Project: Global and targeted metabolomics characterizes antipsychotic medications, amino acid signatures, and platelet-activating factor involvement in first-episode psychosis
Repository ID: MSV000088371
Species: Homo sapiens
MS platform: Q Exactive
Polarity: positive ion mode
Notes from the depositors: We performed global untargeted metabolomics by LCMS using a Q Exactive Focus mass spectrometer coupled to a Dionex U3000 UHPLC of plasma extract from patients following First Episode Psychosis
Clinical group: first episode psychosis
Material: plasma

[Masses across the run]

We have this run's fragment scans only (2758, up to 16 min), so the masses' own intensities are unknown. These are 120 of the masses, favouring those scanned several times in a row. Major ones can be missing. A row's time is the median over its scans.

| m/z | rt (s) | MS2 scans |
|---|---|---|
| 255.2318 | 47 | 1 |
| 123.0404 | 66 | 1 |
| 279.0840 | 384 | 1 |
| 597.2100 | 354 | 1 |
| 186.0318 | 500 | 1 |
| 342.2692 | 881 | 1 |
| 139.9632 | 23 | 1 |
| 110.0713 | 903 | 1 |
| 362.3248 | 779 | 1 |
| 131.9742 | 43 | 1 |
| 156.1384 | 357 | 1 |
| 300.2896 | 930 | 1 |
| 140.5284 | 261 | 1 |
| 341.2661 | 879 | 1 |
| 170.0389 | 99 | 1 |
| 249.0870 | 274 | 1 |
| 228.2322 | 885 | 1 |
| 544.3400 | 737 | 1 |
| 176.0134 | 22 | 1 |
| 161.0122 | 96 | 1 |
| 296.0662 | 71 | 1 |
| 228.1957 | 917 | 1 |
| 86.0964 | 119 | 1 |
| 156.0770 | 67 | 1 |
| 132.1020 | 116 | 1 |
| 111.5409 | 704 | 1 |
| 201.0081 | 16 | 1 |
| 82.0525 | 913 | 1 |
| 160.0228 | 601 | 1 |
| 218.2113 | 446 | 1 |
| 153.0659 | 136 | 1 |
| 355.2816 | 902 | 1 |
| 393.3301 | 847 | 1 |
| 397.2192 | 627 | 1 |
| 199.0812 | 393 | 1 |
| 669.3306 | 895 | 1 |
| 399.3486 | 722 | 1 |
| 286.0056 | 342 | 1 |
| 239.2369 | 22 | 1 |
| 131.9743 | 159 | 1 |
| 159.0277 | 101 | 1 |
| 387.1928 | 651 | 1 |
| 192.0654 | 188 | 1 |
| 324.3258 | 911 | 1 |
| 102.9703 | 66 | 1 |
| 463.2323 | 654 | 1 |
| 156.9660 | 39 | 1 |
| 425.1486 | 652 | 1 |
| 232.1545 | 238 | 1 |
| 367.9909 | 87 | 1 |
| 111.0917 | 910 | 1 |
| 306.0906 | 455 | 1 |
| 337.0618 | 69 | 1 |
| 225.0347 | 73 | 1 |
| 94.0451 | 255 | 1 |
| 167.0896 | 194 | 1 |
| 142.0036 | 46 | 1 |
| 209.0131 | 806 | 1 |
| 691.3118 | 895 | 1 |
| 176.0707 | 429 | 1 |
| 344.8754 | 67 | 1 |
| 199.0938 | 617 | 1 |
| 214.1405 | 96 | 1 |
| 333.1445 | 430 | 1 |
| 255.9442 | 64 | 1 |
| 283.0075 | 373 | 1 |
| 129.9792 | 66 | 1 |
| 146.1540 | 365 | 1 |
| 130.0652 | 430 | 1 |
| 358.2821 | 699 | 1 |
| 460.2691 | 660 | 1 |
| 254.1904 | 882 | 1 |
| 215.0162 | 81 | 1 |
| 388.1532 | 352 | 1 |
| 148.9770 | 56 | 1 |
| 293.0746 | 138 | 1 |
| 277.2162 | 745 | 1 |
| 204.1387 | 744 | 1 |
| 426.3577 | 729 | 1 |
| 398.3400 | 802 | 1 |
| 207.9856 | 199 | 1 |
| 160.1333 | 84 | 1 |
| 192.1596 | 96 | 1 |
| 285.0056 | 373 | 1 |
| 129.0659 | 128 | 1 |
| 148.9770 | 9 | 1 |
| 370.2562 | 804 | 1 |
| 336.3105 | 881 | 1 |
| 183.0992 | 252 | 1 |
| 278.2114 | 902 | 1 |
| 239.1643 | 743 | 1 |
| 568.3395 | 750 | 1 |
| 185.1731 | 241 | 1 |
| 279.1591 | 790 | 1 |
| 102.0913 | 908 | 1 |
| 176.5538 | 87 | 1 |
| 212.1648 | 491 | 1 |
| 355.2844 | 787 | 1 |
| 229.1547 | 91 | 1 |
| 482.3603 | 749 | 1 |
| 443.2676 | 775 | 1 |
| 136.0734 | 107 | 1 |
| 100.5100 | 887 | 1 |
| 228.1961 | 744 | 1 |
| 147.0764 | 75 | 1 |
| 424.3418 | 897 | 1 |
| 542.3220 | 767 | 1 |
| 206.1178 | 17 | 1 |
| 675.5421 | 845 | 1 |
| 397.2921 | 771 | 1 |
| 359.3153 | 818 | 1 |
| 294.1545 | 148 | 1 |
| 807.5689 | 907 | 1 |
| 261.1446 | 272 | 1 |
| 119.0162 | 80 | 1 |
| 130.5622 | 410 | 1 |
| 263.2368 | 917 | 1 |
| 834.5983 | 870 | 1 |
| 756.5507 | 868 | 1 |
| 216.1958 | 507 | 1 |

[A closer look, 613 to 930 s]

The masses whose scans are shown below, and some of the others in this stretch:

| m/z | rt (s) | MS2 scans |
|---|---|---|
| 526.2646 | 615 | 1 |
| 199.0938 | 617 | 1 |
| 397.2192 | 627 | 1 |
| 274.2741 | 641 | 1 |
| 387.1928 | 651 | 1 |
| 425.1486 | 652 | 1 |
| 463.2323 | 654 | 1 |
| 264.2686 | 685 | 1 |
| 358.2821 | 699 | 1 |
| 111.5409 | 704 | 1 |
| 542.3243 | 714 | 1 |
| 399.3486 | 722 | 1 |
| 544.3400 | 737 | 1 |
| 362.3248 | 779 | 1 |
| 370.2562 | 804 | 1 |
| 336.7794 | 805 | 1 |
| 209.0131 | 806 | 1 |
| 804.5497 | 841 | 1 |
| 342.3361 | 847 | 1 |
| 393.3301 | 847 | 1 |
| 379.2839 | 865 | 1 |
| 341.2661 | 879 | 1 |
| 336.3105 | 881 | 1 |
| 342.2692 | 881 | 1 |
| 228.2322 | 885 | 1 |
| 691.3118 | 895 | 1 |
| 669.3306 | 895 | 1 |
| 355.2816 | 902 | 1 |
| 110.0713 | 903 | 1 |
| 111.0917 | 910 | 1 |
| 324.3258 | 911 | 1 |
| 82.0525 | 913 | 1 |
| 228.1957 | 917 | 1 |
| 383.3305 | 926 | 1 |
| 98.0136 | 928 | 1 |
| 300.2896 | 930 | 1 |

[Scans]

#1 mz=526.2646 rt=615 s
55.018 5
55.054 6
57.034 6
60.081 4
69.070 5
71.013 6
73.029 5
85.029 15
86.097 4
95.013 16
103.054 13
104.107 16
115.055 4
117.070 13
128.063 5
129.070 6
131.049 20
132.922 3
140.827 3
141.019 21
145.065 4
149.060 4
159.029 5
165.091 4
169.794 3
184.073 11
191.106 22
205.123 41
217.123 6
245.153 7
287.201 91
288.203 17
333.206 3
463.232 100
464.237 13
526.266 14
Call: Likely formula C26H36O10 ([M+NH4]+, ion C26H40NO10+). Estimated probability 0.92.
Annotated peaks:
- 526.266 C26H40NO10+ precursor
- 463.232 C25H35O8+ (CH5NO2 lost)
- 287.201 C19H27O2+
- 245.153 C16H21O2+
- 217.123 C14H17O2+
- 205.123 C13H17O2+
- 191.106 C12H15O2+
- 165.091 C10H13O2+
- 159.029 C6H7O5+
- 141.019 C6H5O4+
- 131.049 C9H7O+
- 129.070 C10H9+
- 117.070 C9H9+
- 103.054 C8H7+
- 95.013 C5H3O2+
- 85.029 C4H5O2+
- 73.029 C3H5O2+
- 71.013 C3H3O2+
- 69.070 C5H9+
- 57.034 C3H5O+
- 55.054 C4H7+
- 55.018 C3H3O+

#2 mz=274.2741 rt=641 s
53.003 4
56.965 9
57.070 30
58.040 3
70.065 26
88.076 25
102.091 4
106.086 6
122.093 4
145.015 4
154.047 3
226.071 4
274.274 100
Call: Ion formula C16H36NO2+; adduct and structure open. Estimated probability 0.99.
Annotated peaks:
- 274.274 C16H36NO2+ precursor
- 106.086 C4H12NO2+
- 102.091 C5H12NO+
- 88.076 C4H10NO+
- 70.065 C4H8N+
- 57.070 C4H9+
Structure candidates, most likely first:
- Lauryldiethanolamine, CCCCCCCCCCCCN(CCO)CCO as [M+H]+ (0.32)
- 2-[2-ethyldecyl(2-hydroxyethyl)amino]ethanol, CCCCCCCCC(CC)CN(CCO)CCO as [M+H]+ (0.05)
- Palmitic acid, CCCCCCCCCCCCCCCC(=O)O as [M+NH4]+ (0.04)
- not listed (0.59)

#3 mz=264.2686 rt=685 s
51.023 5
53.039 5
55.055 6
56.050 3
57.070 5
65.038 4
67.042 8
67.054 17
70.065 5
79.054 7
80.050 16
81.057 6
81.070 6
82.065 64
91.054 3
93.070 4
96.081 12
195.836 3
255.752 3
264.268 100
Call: Ion formula C18H34N+; adduct and structure open. Estimated probability 0.99.
Annotated peaks:
- 264.268 C18H34N+ precursor
- 96.081 C6H10N+
- 93.070 C7H9+
- 91.054 C7H7+
- 82.065 C5H8N+
- 81.070 C6H9+
- 80.050 C5H6N+
- 79.054 C6H7+
- 70.065 C4H8N+
- 67.054 C5H7+
- 65.038 C5H5+
- 57.070 C4H9+
- 56.050 C3H6N+
- 55.055 C4H7+
- 53.039 C4H5+
- 51.023 C4H3+

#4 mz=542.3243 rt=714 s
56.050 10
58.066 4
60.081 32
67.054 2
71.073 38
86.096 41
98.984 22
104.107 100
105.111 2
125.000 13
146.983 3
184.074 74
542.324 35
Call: Ion formula C28H49NO7P+; adduct and structure open. Estimated probability 1.00. Class: Glycerophospholipids.
Annotated peaks:
- 542.324 C28H49NO7P+ precursor
- 184.074 C5H15NO4P+
- 125.000 C2H6O4P+
- 104.107 C5H14NO+
- 98.984 H4O4P+
- 86.096 C5H12N+
- 60.081 C3H10N+
- 56.050 C3H6N+

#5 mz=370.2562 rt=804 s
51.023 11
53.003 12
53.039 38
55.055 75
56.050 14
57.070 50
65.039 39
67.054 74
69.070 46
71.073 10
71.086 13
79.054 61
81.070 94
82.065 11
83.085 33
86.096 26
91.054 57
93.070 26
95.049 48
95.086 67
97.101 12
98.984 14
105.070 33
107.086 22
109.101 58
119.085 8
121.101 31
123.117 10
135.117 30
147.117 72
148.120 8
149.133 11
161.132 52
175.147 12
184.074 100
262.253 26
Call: By mass alone: 161.132 C12H17+, 149.133 C11H17+, 147.117 C11H15+, 135.117 C10H15+, 123.117 C9H15+, 121.101 C9H13+, 119.085 C9H11+, 109.101 C8H13+, 107.086 C8H11+, 105.070 C8H9+, 97.101 C7H13+, 95.086 C7H11+, 95.049 C6H7O+, 93.070 C7H9+, 91.054 C7H7+, 86.096 C5H12N+, 83.085 C6H11+, 82.065 C5H8N+, 81.070 C6H9+, 79.054 C6H7+, 71.086 C5H11+, 69.070 C5H9+, 67.054 C5H7+, 65.039 C5H5+, 57.070 C4H9+, 56.050 C3H6N+, 55.055 C4H7+, 53.039 C4H5+, 51.023 C4H3+. Formula candidates: C18H37NNaO5+, score 0.09.

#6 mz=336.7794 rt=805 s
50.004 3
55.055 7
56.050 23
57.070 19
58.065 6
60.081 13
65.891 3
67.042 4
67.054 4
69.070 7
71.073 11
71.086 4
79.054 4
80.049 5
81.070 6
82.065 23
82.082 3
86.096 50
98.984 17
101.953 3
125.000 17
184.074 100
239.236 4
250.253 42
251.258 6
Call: By mass alone: 86.096 C5H12N+, 82.065 C5H8N+, 81.070 C6H9+, 69.070 C5H9+, 60.081 C3H10N+, 58.065 C3H8N+, 57.070 C4H9+, 56.050 C3H6N+, 55.055 C4H7+.

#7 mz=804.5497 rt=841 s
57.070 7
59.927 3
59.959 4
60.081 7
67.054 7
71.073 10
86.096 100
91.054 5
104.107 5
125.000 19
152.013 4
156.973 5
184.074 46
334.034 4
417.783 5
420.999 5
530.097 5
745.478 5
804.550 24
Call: Likely formula C46H78NO8P ([M+H]+, ion C46H79NO8P+). Estimated probability 0.94. Class: Glycerophospholipids.
Annotated peaks:
- 804.550 C46H79NO8P+ precursor
- 745.478 C43H70O8P+ (C3H9N lost)
- 184.074 C5H15NO4P+
- 125.000 C2H6O4P+
- 104.107 C5H14NO+
- 91.054 C7H7+
- 86.096 C5H12N+
- 67.054 C5H7+
- 60.081 C3H10N+
- 57.070 C4H9+

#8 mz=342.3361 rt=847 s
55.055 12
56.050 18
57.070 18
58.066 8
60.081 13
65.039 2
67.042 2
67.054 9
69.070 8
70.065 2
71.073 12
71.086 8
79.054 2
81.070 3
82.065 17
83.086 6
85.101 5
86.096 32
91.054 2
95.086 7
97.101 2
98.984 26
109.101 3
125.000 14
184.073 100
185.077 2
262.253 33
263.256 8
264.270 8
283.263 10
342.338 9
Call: By mass alone: 95.086 C7H11+, 86.096 C5H12N+, 83.086 C6H11+, 82.065 C5H8N+, 71.086 C5H11+, 69.070 C5H9+, 67.054 C5H7+, 60.081 C3H10N+, 58.066 C3H8N+, 57.070 C4H9+, 56.050 C3H6N+, 55.055 C4H7+.

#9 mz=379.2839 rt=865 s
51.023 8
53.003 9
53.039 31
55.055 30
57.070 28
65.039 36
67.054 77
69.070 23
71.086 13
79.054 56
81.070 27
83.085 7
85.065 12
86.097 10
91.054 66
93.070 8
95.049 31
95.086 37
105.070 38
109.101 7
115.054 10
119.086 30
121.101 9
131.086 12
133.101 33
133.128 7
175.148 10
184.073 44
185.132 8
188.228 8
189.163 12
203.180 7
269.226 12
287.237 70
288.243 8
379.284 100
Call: Precursor ion composition C23H39O4+; no structure assigned.
Annotated peaks:
- 379.284 C23H39O4+ precursor
- 287.237 C20H31O+ (C3H8O3 lost)
- 269.226 C20H29+
- 203.180 C15H23+
- 189.163 C14H21+
- 185.132 C14H17+
- 175.148 C13H19+
- 133.101 C10H13+
- 131.086 C10H11+
- 121.101 C9H13+
- 119.086 C9H11+
- 115.054 C9H7+
- 109.101 C8H13+
- 105.070 C8H9+
- 95.086 C7H11+
- 95.049 C6H7O+
- 93.070 C7H9+
- 91.054 C7H7+
- 85.065 C5H9O+
- 83.085 C6H11+
- 81.070 C6H9+
- 79.054 C6H7+
- 71.086 C5H11+
- 69.070 C5H9+
- 67.054 C5H7+
- 65.039 C5H5+
- 57.070 C4H9+
- 55.055 C4H7+
- 53.039 C4H5+
- 53.003 C3HO+
- 51.023 C4H3+

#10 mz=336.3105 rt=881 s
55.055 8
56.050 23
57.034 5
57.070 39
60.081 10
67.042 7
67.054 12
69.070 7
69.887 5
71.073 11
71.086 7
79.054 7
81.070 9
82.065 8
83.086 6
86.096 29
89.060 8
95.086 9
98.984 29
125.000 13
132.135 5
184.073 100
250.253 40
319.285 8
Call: By mass alone: 95.086 C7H11+, 89.060 C4H9O2+, 86.096 C5H12N+, 83.086 C6H11+, 82.065 C5H8N+, 81.070 C6H9+, 79.054 C6H7+, 71.086 C5H11+, 69.070 C5H9+, 67.054 C5H7+, 60.081 C3H10N+, 57.070 C4H9+, 57.034 C3H5O+, 56.050 C3H6N+, 55.055 C4H7+.

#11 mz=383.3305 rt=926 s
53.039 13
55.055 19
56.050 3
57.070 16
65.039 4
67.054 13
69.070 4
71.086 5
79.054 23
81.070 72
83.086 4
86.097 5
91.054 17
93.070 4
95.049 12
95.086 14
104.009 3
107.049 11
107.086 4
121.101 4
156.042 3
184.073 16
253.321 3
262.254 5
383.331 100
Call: Ion formula probably C27H43O+. Estimated probability 0.79.
Annotated peaks:
- 383.331 C27H43O+ precursor
- 121.101 C9H13+
- 107.086 C8H11+
- 107.049 C7H7O+
- 95.086 C7H11+
- 95.049 C6H7O+
- 93.070 C7H9+
- 91.054 C7H7+
- 83.086 C6H11+
- 81.070 C6H9+
- 79.054 C6H7+
- 71.086 C5H11+
- 69.070 C5H9+
- 67.054 C5H7+
- 65.039 C5H5+
- 57.070 C4H9+
- 55.055 C4H7+
- 53.039 C4H5+
Structure candidates, most likely first:
- CC(C)CCCC(C)C1CCC2C3C=CC4(OO)CC(O)CCC4(C)C3CCC12C as [M+H-2H2O]+ (0.12)
- CC(C)CCCC(C)C1CCC2C3C(C=O)=C4C=CCCC4(C)C3CCC12C as [M+H]+ (0.11)
- CC(C)CCCC(C)C1CCC2C3C=CC4CC(=O)C=CC4(C)C3CCC12C as [M+H]+ (0.08)
- Secosterol-B, CC(C)CCCC(C)C1CCC2C3C(CCC12C)C1(C)CCC(O)CC1(O)C3C=O as [M+H-2H2O]+ (0.03)
- not listed (0.66)

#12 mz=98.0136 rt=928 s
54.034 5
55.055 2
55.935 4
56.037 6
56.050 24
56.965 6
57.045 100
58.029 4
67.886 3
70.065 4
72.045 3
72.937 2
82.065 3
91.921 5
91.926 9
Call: Unknown.

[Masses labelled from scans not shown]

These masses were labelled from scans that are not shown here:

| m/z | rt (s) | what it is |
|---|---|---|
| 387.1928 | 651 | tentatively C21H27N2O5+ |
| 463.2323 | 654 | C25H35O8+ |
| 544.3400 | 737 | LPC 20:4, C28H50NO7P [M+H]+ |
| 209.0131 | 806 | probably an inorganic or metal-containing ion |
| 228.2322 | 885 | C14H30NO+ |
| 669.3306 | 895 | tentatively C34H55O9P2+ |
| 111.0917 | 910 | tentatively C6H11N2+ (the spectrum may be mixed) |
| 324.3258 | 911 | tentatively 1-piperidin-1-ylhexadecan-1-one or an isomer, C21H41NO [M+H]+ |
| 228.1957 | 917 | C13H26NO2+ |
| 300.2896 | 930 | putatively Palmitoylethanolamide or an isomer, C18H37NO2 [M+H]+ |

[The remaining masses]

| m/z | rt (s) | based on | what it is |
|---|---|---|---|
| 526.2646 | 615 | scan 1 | probably C26H36O10 [M+NH4]+ |
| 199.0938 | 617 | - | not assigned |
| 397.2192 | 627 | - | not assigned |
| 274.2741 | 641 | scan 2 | C16H36NO2+ |
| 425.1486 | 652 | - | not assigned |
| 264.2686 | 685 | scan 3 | C18H34N+ |
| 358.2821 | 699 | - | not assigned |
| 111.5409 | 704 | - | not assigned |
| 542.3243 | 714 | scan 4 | C28H49NO7P+ |
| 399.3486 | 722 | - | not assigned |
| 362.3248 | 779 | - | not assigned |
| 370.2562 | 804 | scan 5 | not assigned |
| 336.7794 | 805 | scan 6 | not assigned |
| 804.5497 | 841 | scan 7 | probably C46H78NO8P [M+H]+ |
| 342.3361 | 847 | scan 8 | not assigned |
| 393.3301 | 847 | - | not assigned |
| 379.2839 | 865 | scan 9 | C23H39O4+ |
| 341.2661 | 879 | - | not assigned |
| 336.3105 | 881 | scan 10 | not assigned |
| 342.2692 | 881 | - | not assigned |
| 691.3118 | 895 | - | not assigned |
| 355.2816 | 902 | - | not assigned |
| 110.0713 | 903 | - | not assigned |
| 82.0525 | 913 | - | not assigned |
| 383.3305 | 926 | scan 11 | tentatively C27H43O+ |
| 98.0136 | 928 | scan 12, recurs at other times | not assigned (perhaps background, or a peak's tail) |